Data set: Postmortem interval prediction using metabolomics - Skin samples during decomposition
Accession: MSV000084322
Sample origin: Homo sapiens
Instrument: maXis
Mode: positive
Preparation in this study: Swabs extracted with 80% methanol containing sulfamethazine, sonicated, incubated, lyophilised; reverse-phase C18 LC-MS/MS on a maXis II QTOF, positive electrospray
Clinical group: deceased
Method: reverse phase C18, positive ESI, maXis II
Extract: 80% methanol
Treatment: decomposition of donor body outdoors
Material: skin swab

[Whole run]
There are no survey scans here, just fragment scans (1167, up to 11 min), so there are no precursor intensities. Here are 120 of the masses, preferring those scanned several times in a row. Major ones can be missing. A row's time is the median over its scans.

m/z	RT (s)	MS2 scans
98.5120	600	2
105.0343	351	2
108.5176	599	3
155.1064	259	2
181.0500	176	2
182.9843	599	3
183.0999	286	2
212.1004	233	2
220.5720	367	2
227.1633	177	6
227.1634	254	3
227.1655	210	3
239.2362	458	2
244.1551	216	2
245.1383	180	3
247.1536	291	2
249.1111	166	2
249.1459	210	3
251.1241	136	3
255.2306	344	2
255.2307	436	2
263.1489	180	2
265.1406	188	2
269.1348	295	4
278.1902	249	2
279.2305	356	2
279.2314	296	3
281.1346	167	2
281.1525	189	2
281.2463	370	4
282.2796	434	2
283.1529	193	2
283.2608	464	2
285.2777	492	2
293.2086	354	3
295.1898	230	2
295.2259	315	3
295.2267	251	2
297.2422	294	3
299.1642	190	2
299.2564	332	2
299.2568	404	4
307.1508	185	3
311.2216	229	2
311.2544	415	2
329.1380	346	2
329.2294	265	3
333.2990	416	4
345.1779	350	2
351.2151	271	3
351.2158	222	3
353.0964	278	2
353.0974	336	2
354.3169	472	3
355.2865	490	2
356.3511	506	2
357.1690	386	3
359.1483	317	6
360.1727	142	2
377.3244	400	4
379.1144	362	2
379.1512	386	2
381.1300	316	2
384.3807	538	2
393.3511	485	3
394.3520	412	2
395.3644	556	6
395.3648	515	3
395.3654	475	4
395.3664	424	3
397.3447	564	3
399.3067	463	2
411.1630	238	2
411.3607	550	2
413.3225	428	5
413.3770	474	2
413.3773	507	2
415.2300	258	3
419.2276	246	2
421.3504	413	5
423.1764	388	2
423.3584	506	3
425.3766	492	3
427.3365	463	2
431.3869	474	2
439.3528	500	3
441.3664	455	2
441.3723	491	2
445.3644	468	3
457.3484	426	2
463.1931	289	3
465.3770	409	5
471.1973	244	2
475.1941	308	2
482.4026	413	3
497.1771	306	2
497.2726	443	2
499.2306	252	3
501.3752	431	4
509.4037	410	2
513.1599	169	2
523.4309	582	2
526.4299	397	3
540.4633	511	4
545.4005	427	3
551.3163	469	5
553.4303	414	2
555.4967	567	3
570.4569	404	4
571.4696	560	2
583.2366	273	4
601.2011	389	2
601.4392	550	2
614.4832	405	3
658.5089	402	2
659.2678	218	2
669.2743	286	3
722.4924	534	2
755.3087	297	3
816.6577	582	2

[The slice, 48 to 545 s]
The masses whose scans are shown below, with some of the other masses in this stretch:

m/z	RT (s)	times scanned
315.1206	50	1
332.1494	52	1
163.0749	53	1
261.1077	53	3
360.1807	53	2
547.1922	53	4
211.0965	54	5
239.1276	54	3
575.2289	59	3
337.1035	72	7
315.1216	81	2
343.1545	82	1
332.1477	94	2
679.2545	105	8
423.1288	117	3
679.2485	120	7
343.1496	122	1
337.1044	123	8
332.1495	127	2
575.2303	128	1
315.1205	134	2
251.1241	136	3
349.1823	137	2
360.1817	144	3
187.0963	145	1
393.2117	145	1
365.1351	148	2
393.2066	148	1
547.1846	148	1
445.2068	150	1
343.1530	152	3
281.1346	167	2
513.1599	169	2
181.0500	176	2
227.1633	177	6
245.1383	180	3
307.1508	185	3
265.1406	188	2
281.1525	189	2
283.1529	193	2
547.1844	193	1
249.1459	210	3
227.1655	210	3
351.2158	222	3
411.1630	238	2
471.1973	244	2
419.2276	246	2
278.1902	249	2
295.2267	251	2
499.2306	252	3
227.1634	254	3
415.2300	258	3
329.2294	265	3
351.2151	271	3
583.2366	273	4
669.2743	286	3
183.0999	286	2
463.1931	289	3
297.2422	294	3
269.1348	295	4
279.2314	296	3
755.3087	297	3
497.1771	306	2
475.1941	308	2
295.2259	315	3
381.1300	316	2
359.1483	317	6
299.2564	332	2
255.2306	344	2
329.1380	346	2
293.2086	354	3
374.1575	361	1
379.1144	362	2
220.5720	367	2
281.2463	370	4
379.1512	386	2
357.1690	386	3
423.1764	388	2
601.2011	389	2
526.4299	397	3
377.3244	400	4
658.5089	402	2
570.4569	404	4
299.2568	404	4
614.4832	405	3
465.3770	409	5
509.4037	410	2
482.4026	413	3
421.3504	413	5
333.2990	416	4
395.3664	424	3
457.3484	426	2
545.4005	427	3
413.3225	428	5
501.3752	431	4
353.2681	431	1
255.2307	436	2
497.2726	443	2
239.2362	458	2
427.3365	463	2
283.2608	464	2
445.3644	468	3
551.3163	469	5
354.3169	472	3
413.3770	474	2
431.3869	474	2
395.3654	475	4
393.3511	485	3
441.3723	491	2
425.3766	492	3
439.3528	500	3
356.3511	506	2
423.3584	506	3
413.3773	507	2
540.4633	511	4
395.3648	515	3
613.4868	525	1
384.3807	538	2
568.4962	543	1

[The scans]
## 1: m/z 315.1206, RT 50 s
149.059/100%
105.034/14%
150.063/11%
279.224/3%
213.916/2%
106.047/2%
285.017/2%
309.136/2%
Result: [M+H]+ of C18H18O5, probably Diethylene glycol dibenzoate, O=C(OCCOCCOC(=O)c1ccccc1)c1ccccc1. This scan alone may not settle the call.
Ranked candidates for C18H18O5 [M+H]+:
- Diethylene glycol dibenzoate, O=C(OCCOCCOC(=O)c1ccccc1)c1ccccc1, p=0.87
- something else, p=0.13
Annotated peaks:
- 149.059 C9H9O2+
- 105.034 C7H5O+ benzoyl

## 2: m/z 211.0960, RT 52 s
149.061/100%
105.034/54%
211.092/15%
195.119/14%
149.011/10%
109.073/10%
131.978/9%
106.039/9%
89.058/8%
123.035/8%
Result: Ion C11H15O4+, likely [M+H]+ of C11H14O4; structure open.
Ranked candidates for C11H14O4 [M+H]+:
- 2-(2-Hydroxyethoxy)ethyl benzoate, O=C(OCCOCCO)c1ccccc1, p=0.46
- 2-(methoxymethoxy)ethyl benzoate, COCOCCOC(=O)c1ccccc1, p=0.15
- something else, p=0.39
Annotated peaks:
- 149.061 C9H9O2+
- 105.034 C7H5O+
- 89.058 C4H9O2+

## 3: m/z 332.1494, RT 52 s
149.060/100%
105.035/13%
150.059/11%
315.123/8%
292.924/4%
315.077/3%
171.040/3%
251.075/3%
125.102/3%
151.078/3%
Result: Ion formula C18H22NO5+; adduct and structure open. This scan alone may not settle the call.
Annotated peaks:
- 315.123 C18H19O5+
- 149.060 C9H9O2+
- 105.035 C7H5O+

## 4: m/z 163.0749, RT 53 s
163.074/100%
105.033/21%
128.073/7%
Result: Ion C10H11O2+, likely [M+H]+ of C10H10O2; structure open. This scan alone may not settle the call.
Ranked candidates for C10H10O2 [M+H]+:
- Allyl benzoate, C=CCOC(=O)c1ccccc1, p=0.20
- 1-(7-methoxycyclohepta-1,3,4,6-tetraen-1-yl)ethanone, COC1=CC=C=CC=C1C(C)=O, p=0.10
- Benzoylacetone, CC(=O)CC(=O)c1ccccc1, p=0.10
- something else, p=0.60
Annotated peaks:
- 163.074 C10H11O2+ (precursor)
- 105.033 C7H5O+

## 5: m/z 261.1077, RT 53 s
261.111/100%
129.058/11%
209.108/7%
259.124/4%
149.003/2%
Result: Ion formula C13H18NaO4+; adduct and structure open. This ion alone may not settle the call.

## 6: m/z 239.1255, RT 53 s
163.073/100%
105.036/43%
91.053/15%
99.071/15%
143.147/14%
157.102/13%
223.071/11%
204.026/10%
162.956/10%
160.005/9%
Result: Ion formula C13H19O4+; adduct and structure open. This scan alone may not settle the call. Much of the strong signal is not assigned to this ion.

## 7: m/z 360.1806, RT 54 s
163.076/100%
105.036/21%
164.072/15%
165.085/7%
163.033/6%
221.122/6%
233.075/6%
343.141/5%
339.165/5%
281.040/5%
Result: Likely Di(propylene glycol) dibenzoate, CC(COCC(C)OC(=O)c1ccccc1)OC(=O)c1ccccc1 or a close isomer (C20H22O5, [M+NH4]+). Likely class: Benzene and substituted derivatives. This scan alone may not settle the call.
Ranked candidates for C20H22O5 [M+NH4]+:
- Di(propylene glycol) dibenzoate, CC(COCC(C)OC(=O)c1ccccc1)OC(=O)c1ccccc1, p=0.46
- 2-(2-benzoyloxypropoxy)propyl benzoate, CC(COC(=O)c1ccccc1)OCC(C)OC(=O)c1ccccc1, p=0.19
- 2-(1-benzoyloxypropan-2-yloxy)propyl benzoate, CC(COC(=O)c1ccccc1)OC(C)COC(=O)c1ccccc1, p=0.09
- 3-(3-benzoyloxypropoxy)propyl benzoate, O=C(OCCCOCCCOC(=O)c1ccccc1)c1ccccc1, p=0.08
- something else, p=0.18
Annotated peaks:
- 164.072 C9H10NO2+
- 163.076 C10H11O2+

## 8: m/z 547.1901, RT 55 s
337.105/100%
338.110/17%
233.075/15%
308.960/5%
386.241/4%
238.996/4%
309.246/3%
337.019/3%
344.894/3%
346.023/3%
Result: Ranked ion formulas (unconfirmed): C26H31N2O11+ 0.09. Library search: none.

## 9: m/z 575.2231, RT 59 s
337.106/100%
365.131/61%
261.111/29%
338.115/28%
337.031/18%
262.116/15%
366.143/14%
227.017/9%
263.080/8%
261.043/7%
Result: Ion C31H36NaO9+, likely [M+Na]+ of C31H36O9; structure open.
Annotated peaks:
- 337.031 C16H10NaO7+

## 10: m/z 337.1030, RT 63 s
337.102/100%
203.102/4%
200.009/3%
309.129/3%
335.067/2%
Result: Tentative composition C18H18NaO5+. This scan alone may not settle the call.

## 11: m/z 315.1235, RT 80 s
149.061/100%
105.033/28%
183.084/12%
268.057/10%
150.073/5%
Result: Tentatively Diethylene glycol dibenzoate, O=C(OCCOCCOC(=O)c1ccccc1)c1ccccc1 (C18H18O5, [M+H]+).
Ranked candidates for C18H18O5 [M+H]+:
- Diethylene glycol dibenzoate, O=C(OCCOCCOC(=O)c1ccccc1)c1ccccc1, p=0.65
- something else, p=0.35
Annotated peaks:
- 149.061 C9H9O2+
- 105.033 C7H5O+

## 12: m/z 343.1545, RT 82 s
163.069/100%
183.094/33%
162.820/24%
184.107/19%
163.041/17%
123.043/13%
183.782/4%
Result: Tentative composition C20H23O5+. This scan alone may not settle the call. Much of the strong signal is not assigned to this ion.

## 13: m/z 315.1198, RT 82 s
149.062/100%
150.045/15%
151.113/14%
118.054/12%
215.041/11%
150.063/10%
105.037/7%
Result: Ion formula C18H19O5+; adduct and structure open. This scan alone may not settle the call. Much of the strong signal is not assigned to this ion.

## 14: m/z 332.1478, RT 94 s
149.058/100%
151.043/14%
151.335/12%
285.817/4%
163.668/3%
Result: Ion formula C18H22NO5+; adduct and structure open. This scan alone may not settle the call. Much of the strong signal is not assigned to this ion.

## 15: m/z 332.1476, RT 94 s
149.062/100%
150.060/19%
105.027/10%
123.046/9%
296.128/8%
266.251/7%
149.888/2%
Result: Tentative composition C18H22NO5+. This scan alone may not settle the call. Much of the strong signal is not assigned to this ion.

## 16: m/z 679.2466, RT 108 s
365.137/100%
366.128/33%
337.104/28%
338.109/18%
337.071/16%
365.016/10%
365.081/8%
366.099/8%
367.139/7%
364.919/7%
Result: Tentative composition C35H35N8O5S+. This scan alone may not settle the call.
Ranked candidates for C35H34N8O5S [M+H]+:
- [C-]#[N+]C(=Cc1cc2c(s1)-c1ccc(N(C)CCOC(=O)NCc3ccc(COc4nc(N)nc5nc[nH]c45)cc3)cc1C2(C)C)C(=O)OC, p=0.19
- COC(=O)C(C#N)=Cc1cc2c(s1)-c1ccc(N(C)CCOC(=O)NCc3ccc(COc4nc(N)nc5nc[nH]c45)cc3)cc1C2(C)C, p=0.06
- something else, p=0.75

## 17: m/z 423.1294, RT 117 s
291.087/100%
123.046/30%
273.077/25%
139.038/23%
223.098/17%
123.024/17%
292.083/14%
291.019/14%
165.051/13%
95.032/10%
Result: Ion C20H23O10+, likely [M+H]+ of C20H22O10; structure open.
Ranked candidates for C20H22O10 [M+H]+:
- OCC1OC(OC2Cc3c(O)cc(O)cc3OC2c2ccc(O)c(O)c2)C(O)C1O, p=0.15
- Oc1ccc(C2Oc3cc(OC4OCC(O)C(O)C4O)cc(O)c3CC2O)cc1O, p=0.09
- OCC1OC(Oc2cc(O)c3c(c2)OC(c2ccc(O)c(O)c2)C(O)C3)C(O)C1O, p=0.08
- something else, p=0.68
Annotated peaks:
- 291.087 C15H15O6+
- 273.077 C15H13O5+
- 223.098 C12H15O4+
- 139.038 C7H7O3+
- 123.046 C7H7O2+

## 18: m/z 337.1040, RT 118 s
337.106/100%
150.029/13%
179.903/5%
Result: [M+Na]+ of C18H18O5, probably Diethylene glycol dibenzoate, O=C(OCCOCCOC(=O)c1ccccc1)c1ccccc1. This ion alone may not settle the call.

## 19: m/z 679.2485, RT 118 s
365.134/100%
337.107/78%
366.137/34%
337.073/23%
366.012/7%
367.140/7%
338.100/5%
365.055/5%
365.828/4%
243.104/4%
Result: No formula scored well. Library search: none.

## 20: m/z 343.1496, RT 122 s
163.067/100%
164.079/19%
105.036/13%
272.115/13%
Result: Tentative composition C20H23O5+. This scan alone may not settle the call. Much of the strong signal is not assigned to this ion.

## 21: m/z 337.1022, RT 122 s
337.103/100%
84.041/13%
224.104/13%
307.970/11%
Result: Tentative composition C18H18NaO5+. This scan alone may not settle the call.

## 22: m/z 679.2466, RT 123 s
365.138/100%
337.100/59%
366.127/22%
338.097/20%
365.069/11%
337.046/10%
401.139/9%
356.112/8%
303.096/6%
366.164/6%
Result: Tentative composition C35H35N8O5S+. This scan alone may not settle the call.
Ranked candidates for C35H34N8O5S [M+H]+:
- [C-]#[N+]C(=Cc1cc2c(s1)-c1ccc(N(C)CCOC(=O)NCc3ccc(COc4nc(N)nc5nc[nH]c45)cc3)cc1C2(C)C)C(=O)OC, p=0.21
- COC(=O)C(C#N)=Cc1cc2c(s1)-c1ccc(N(C)CCOC(=O)NCc3ccc(COc4nc(N)nc5nc[nH]c45)cc3)cc1C2(C)C, p=0.06
- something else, p=0.73

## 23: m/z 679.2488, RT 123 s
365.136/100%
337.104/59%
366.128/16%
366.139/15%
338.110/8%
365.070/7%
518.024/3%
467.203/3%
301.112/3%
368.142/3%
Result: Tentative composition C35H35N8O5S+. This scan alone may not settle the call.
Ranked candidates for C35H34N8O5S [M+H]+:
- [C-]#[N+]C(=Cc1cc2c(s1)-c1ccc(N(C)CCOC(=O)NCc3ccc(COc4nc(N)nc5nc[nH]c45)cc3)cc1C2(C)C)C(=O)OC, p=0.21
- COC(=O)C(C#N)=Cc1cc2c(s1)-c1ccc(N(C)CCOC(=O)NCc3ccc(COc4nc(N)nc5nc[nH]c45)cc3)cc1C2(C)C, p=0.06
- something else, p=0.73

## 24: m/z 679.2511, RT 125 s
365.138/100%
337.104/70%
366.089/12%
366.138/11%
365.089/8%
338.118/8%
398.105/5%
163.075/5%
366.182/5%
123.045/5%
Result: Ranked ion formulas (unconfirmed): C33H43O15+ 0.09. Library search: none.

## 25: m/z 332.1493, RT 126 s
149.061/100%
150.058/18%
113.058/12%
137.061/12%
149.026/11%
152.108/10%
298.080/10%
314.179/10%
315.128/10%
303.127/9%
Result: Ion formula C18H22NO5+; adduct and structure open. This scan alone may not settle the call.
Annotated peaks:
- 152.108 C9H14NO+
- 149.061 C9H9O2+
- 137.061 C8H9O2+
- 113.058 C6H9O2+

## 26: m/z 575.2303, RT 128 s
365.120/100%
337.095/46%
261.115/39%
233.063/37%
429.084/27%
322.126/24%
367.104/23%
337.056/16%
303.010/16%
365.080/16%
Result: Tentative composition C31H36NaO9+. This scan alone may not settle the call.
Annotated peaks:
- 337.095 C16H17O8+
- 303.010 C12H8NaO8+
- 261.115 C15H17O4+

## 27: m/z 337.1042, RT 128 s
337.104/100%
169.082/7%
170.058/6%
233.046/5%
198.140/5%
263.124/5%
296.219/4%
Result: Tentative composition C18H18NaO5+. This scan alone may not settle the call.

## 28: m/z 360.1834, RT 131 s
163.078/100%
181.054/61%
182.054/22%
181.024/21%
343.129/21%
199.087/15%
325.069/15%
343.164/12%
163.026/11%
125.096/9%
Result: Tentative composition C20H26NO5+. This scan alone may not settle the call. Much of the strong signal is not assigned to this ion.

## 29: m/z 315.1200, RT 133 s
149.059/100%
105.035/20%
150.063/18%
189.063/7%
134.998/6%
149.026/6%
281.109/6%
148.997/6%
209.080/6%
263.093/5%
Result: [M+H]+ of C18H18O5, probably Diethylene glycol dibenzoate, O=C(OCCOCCOC(=O)c1ccccc1)c1ccccc1. This scan alone may not settle the call.
Ranked candidates for C18H18O5 [M+H]+:
- Diethylene glycol dibenzoate, O=C(OCCOCCOC(=O)c1ccccc1)c1ccccc1, p=0.87
- something else, p=0.13
Annotated peaks:
- 263.093 C14H15O5+
- 209.080 C11H13O4+
- 149.059 C9H9O2+
- 105.035 C7H5O+ benzoyl

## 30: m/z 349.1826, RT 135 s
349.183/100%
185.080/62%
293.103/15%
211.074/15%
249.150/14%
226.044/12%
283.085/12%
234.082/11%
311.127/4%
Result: Ion formula C14H30NaO8+; adduct and structure open. This ion alone may not settle the call.

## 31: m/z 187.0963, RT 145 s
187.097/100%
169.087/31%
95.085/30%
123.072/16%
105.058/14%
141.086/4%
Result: Ion C9H15O4+, likely [M+H]+ of C9H14O4; structure open.
Ranked candidates for C9H14O4 [M+H]+:
- 1,1-Cyclopentanediacetic acid, O=C(O)CC1(CC(=O)O)CCCC1, p=0.18
- 1,2-Cyclohexanedicarboxylic acid, 4-methyl-, CC1CCC(C(=O)O)C(C(=O)O)C1, p=0.03
- something else, p=0.79
Annotated peaks:
- 187.097 C9H15O4+ (precursor)
- 169.087 C9H13O3+
- 95.085 C7H11+

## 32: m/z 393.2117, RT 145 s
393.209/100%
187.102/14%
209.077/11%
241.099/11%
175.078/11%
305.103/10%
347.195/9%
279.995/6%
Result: Tentative composition C16H34NaO9+. This ion alone may not settle the call.

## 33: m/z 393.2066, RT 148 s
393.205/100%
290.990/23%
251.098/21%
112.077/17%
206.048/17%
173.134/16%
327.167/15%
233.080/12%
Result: Ion formula C16H34NaO9+; adduct and structure open. This ion alone may not settle the call.

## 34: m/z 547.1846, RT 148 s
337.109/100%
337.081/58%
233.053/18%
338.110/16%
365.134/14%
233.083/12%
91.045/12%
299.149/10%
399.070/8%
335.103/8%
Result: Ranked ion formulas (unconfirmed): C25H31N4O8S+ 0.10. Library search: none.

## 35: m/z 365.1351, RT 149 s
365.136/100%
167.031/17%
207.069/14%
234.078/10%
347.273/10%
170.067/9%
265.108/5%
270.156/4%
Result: Ion formula C20H22NaO5+; adduct and structure open. This ion alone may not settle the call.

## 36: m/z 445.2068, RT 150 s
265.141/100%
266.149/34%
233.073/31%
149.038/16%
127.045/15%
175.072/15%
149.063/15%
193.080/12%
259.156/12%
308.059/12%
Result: Ion C21H33O10+, likely [M+H]+ of C21H32O10; structure open. This scan alone may not settle the call.
Ranked candidates for C21H32O10 [M+H]+:
- dihydrophaseic acid 4-O-glucoside, CC(C=CC1(O)C2(C)COC1(C)CC(OC1OC(CO)C(O)C(O)C1O)C2)=CC(=O)O, p=0.35
- something else, p=0.65
Annotated peaks:
- 265.141 C15H21O4+
- 259.156 C13H23O5+

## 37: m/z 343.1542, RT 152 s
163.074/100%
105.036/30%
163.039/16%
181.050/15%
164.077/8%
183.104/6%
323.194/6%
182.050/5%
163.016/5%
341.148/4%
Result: Tentatively Di(propylene glycol) dibenzoate, CC(COCC(C)OC(=O)c1ccccc1)OC(=O)c1ccccc1 (C20H22O5, [M+H]+). This scan alone may not settle the call.
Ranked candidates for C20H22O5 [M+H]+:
- Di(propylene glycol) dibenzoate, CC(COCC(C)OC(=O)c1ccccc1)OC(=O)c1ccccc1, p=0.50
- 2-(2-benzoyloxypropoxy)propyl benzoate, CC(COC(=O)c1ccccc1)OCC(C)OC(=O)c1ccccc1, p=0.06
- 3-(3-benzoyloxypropoxy)propyl benzoate, O=C(OCCCOCCCOC(=O)c1ccccc1)c1ccccc1, p=0.04
- something else, p=0.40
Annotated peaks:
- 181.050 C9H9O4+
- 163.074 C10H11O2+
- 163.039 C9H7O3+

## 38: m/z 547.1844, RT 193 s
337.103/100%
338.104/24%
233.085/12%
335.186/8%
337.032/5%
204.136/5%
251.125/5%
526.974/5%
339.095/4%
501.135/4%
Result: Ranked ion formulas (unconfirmed): C25H31N4O8S+ 0.12. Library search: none.

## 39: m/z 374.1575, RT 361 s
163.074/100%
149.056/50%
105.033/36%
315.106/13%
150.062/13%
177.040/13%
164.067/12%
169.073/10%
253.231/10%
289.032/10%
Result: Tentative composition C20H24NO6+. This scan alone may not settle the call.
Annotated peaks:
- 177.040 C6H9O6+
- 163.074 C10H11O2+
- 105.033 C7H5O+

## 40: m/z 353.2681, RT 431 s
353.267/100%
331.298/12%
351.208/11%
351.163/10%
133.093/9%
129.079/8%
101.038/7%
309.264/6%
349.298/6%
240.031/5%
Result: Tentative composition C19H38NaO4+. This ion alone may not settle the call.

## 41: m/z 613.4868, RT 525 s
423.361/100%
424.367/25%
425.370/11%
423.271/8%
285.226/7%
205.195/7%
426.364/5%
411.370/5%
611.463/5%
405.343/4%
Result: Tentative composition C39H65O5+. This scan alone may not settle the call.
Annotated peaks:
- 423.361 C30H47O+
- 205.195 C15H25+

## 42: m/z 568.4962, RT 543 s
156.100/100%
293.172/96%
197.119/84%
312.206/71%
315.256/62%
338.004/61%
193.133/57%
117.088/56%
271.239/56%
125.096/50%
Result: Tentative composition C34H66NO5+. This scan alone may not settle the call.

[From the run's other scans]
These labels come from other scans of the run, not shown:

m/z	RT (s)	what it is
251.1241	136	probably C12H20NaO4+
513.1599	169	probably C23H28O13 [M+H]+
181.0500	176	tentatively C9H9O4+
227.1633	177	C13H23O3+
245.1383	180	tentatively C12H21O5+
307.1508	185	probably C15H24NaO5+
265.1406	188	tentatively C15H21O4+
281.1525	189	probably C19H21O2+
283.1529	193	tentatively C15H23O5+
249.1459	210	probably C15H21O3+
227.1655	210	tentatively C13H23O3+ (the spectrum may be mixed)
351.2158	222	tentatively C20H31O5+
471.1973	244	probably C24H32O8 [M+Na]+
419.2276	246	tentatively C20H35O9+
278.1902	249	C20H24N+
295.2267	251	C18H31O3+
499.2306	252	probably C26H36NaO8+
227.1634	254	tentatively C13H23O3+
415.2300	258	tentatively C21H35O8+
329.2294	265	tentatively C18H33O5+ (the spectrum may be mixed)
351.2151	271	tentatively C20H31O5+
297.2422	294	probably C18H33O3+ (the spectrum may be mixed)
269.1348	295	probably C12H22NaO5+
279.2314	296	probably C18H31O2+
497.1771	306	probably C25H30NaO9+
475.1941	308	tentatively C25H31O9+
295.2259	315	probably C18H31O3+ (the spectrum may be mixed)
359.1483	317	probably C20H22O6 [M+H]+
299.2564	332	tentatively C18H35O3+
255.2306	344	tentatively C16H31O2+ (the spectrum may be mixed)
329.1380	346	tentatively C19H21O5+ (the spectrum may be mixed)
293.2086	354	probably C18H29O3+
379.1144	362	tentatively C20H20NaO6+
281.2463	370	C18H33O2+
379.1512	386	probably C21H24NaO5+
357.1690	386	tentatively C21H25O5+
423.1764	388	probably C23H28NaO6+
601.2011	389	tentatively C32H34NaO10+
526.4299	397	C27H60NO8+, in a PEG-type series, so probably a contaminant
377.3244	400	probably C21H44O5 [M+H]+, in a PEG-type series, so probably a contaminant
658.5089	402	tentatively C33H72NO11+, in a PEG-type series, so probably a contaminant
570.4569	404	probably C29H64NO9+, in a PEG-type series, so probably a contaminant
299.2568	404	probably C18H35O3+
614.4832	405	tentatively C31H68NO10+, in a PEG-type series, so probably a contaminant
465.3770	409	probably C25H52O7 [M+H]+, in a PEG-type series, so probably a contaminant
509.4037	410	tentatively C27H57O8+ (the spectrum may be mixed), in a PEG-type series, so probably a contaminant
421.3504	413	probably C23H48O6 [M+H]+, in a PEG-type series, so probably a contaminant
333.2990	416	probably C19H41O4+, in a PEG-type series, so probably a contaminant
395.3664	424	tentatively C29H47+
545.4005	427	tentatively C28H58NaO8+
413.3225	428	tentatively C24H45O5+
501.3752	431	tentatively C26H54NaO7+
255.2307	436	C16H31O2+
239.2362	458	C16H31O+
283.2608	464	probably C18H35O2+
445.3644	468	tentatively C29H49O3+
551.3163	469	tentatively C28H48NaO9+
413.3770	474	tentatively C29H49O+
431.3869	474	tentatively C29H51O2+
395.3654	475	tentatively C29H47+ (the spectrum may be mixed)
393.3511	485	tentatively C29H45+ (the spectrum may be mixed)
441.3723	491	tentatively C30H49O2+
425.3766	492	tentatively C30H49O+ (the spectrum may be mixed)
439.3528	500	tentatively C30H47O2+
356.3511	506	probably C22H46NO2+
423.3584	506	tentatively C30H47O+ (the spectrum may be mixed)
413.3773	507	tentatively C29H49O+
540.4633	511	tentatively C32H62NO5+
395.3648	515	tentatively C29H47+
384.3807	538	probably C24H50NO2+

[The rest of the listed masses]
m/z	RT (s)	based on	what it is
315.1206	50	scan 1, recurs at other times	likely Diethylene glycol dibenzoate, C18H18O5 [M+H]+, usually a lab contaminant (perhaps background, or a peak's tail)
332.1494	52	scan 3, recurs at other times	probably C18H22NO5+ (perhaps background, or a peak's tail)
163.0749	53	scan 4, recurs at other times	probably C10H10O2 [M+H]+ (perhaps background, or a peak's tail)
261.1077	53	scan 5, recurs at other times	probably C13H18NaO4+ (perhaps background, or a peak's tail)
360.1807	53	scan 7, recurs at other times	likely Di(propylene glycol) dibenzoate or an isomer, C20H22O5 [M+NH4]+, usually a lab contaminant (perhaps background, or a peak's tail)
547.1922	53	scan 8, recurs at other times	unknown (perhaps background, or a peak's tail)
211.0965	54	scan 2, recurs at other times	probably C11H14O4 [M+H]+ (perhaps background, or a peak's tail)
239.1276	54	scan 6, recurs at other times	probably C13H19O4+ (the spectrum may be mixed) (perhaps background, or a peak's tail)
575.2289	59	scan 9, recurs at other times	probably C31H36O9 [M+Na]+ (perhaps background, or a peak's tail)
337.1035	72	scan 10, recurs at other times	tentatively C18H18NaO5+ (perhaps background, or a peak's tail)
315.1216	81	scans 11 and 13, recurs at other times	tentatively Diethylene glycol dibenzoate, C18H18O5 [M+H]+, usually a lab contaminant (perhaps background, or a peak's tail)
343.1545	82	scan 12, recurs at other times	tentatively C20H23O5+ (the spectrum may be mixed) (perhaps background, or a peak's tail)
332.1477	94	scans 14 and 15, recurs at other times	probably C18H22NO5+ (the spectrum may be mixed) (perhaps background, or a peak's tail)
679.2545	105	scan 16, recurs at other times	tentatively C35H35N8O5S+ (perhaps background, or a peak's tail)
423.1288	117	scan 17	probably C20H22O10 [M+H]+
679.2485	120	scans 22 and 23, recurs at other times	tentatively C35H35N8O5S+ (perhaps background, or a peak's tail)
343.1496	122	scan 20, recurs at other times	tentatively C20H23O5+ (the spectrum may be mixed) (perhaps background, or a peak's tail)
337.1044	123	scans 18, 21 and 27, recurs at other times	likely Diethylene glycol dibenzoate, C18H18O5 [M+Na]+, usually a lab contaminant (perhaps background, or a peak's tail)
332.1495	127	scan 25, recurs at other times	probably C18H22NO5+ (perhaps background, or a peak's tail)
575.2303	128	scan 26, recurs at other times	tentatively C31H36NaO9+ (perhaps background, or a peak's tail)
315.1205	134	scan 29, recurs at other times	likely Diethylene glycol dibenzoate, C18H18O5 [M+H]+, usually a lab contaminant (perhaps background, or a peak's tail)
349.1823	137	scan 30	probably C14H30NaO8+
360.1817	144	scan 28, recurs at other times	tentatively C20H26NO5+ (the spectrum may be mixed) (perhaps background, or a peak's tail)
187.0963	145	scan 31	probably C9H14O4 [M+H]+
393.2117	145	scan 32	tentatively C16H34NaO9+
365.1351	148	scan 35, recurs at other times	probably C20H22NaO5+ (perhaps background, or a peak's tail)
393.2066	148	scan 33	probably C16H34NaO9+
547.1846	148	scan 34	unknown
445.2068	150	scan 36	probably C21H32O10 [M+H]+
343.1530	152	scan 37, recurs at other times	tentatively Di(propylene glycol) dibenzoate, C20H22O5 [M+H]+, usually a lab contaminant (perhaps background, or a peak's tail)
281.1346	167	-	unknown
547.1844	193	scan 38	unknown
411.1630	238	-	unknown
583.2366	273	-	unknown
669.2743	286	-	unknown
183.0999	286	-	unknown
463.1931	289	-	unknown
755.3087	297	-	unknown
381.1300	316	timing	probably [M+Na]+ of the molecule that gives 359.1483 (C20H22O6)
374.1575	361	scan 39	tentatively C20H24NO6+
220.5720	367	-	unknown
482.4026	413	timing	probably [M+NH4]+ of the molecule that gives 465.3770 (C25H52O7), in a PEG-type series, so probably a contaminant
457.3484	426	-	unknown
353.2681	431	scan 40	tentatively C19H38NaO4+
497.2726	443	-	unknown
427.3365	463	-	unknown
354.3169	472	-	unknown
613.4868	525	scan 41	tentatively C39H65O5+
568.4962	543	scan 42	tentatively C34H66NO5+

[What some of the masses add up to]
- At 317 s, 2 masses probably come from one molecule, C20H22O6: 359.1483 [M+H]+ and 381.1300 [M+Na]+.
- At 409 s, 2 masses probably come from one molecule, C25H52O7, in a PEG-type series, so probably a contaminant: 465.3770 [M+H]+ and 482.4026 [M+NH4]+.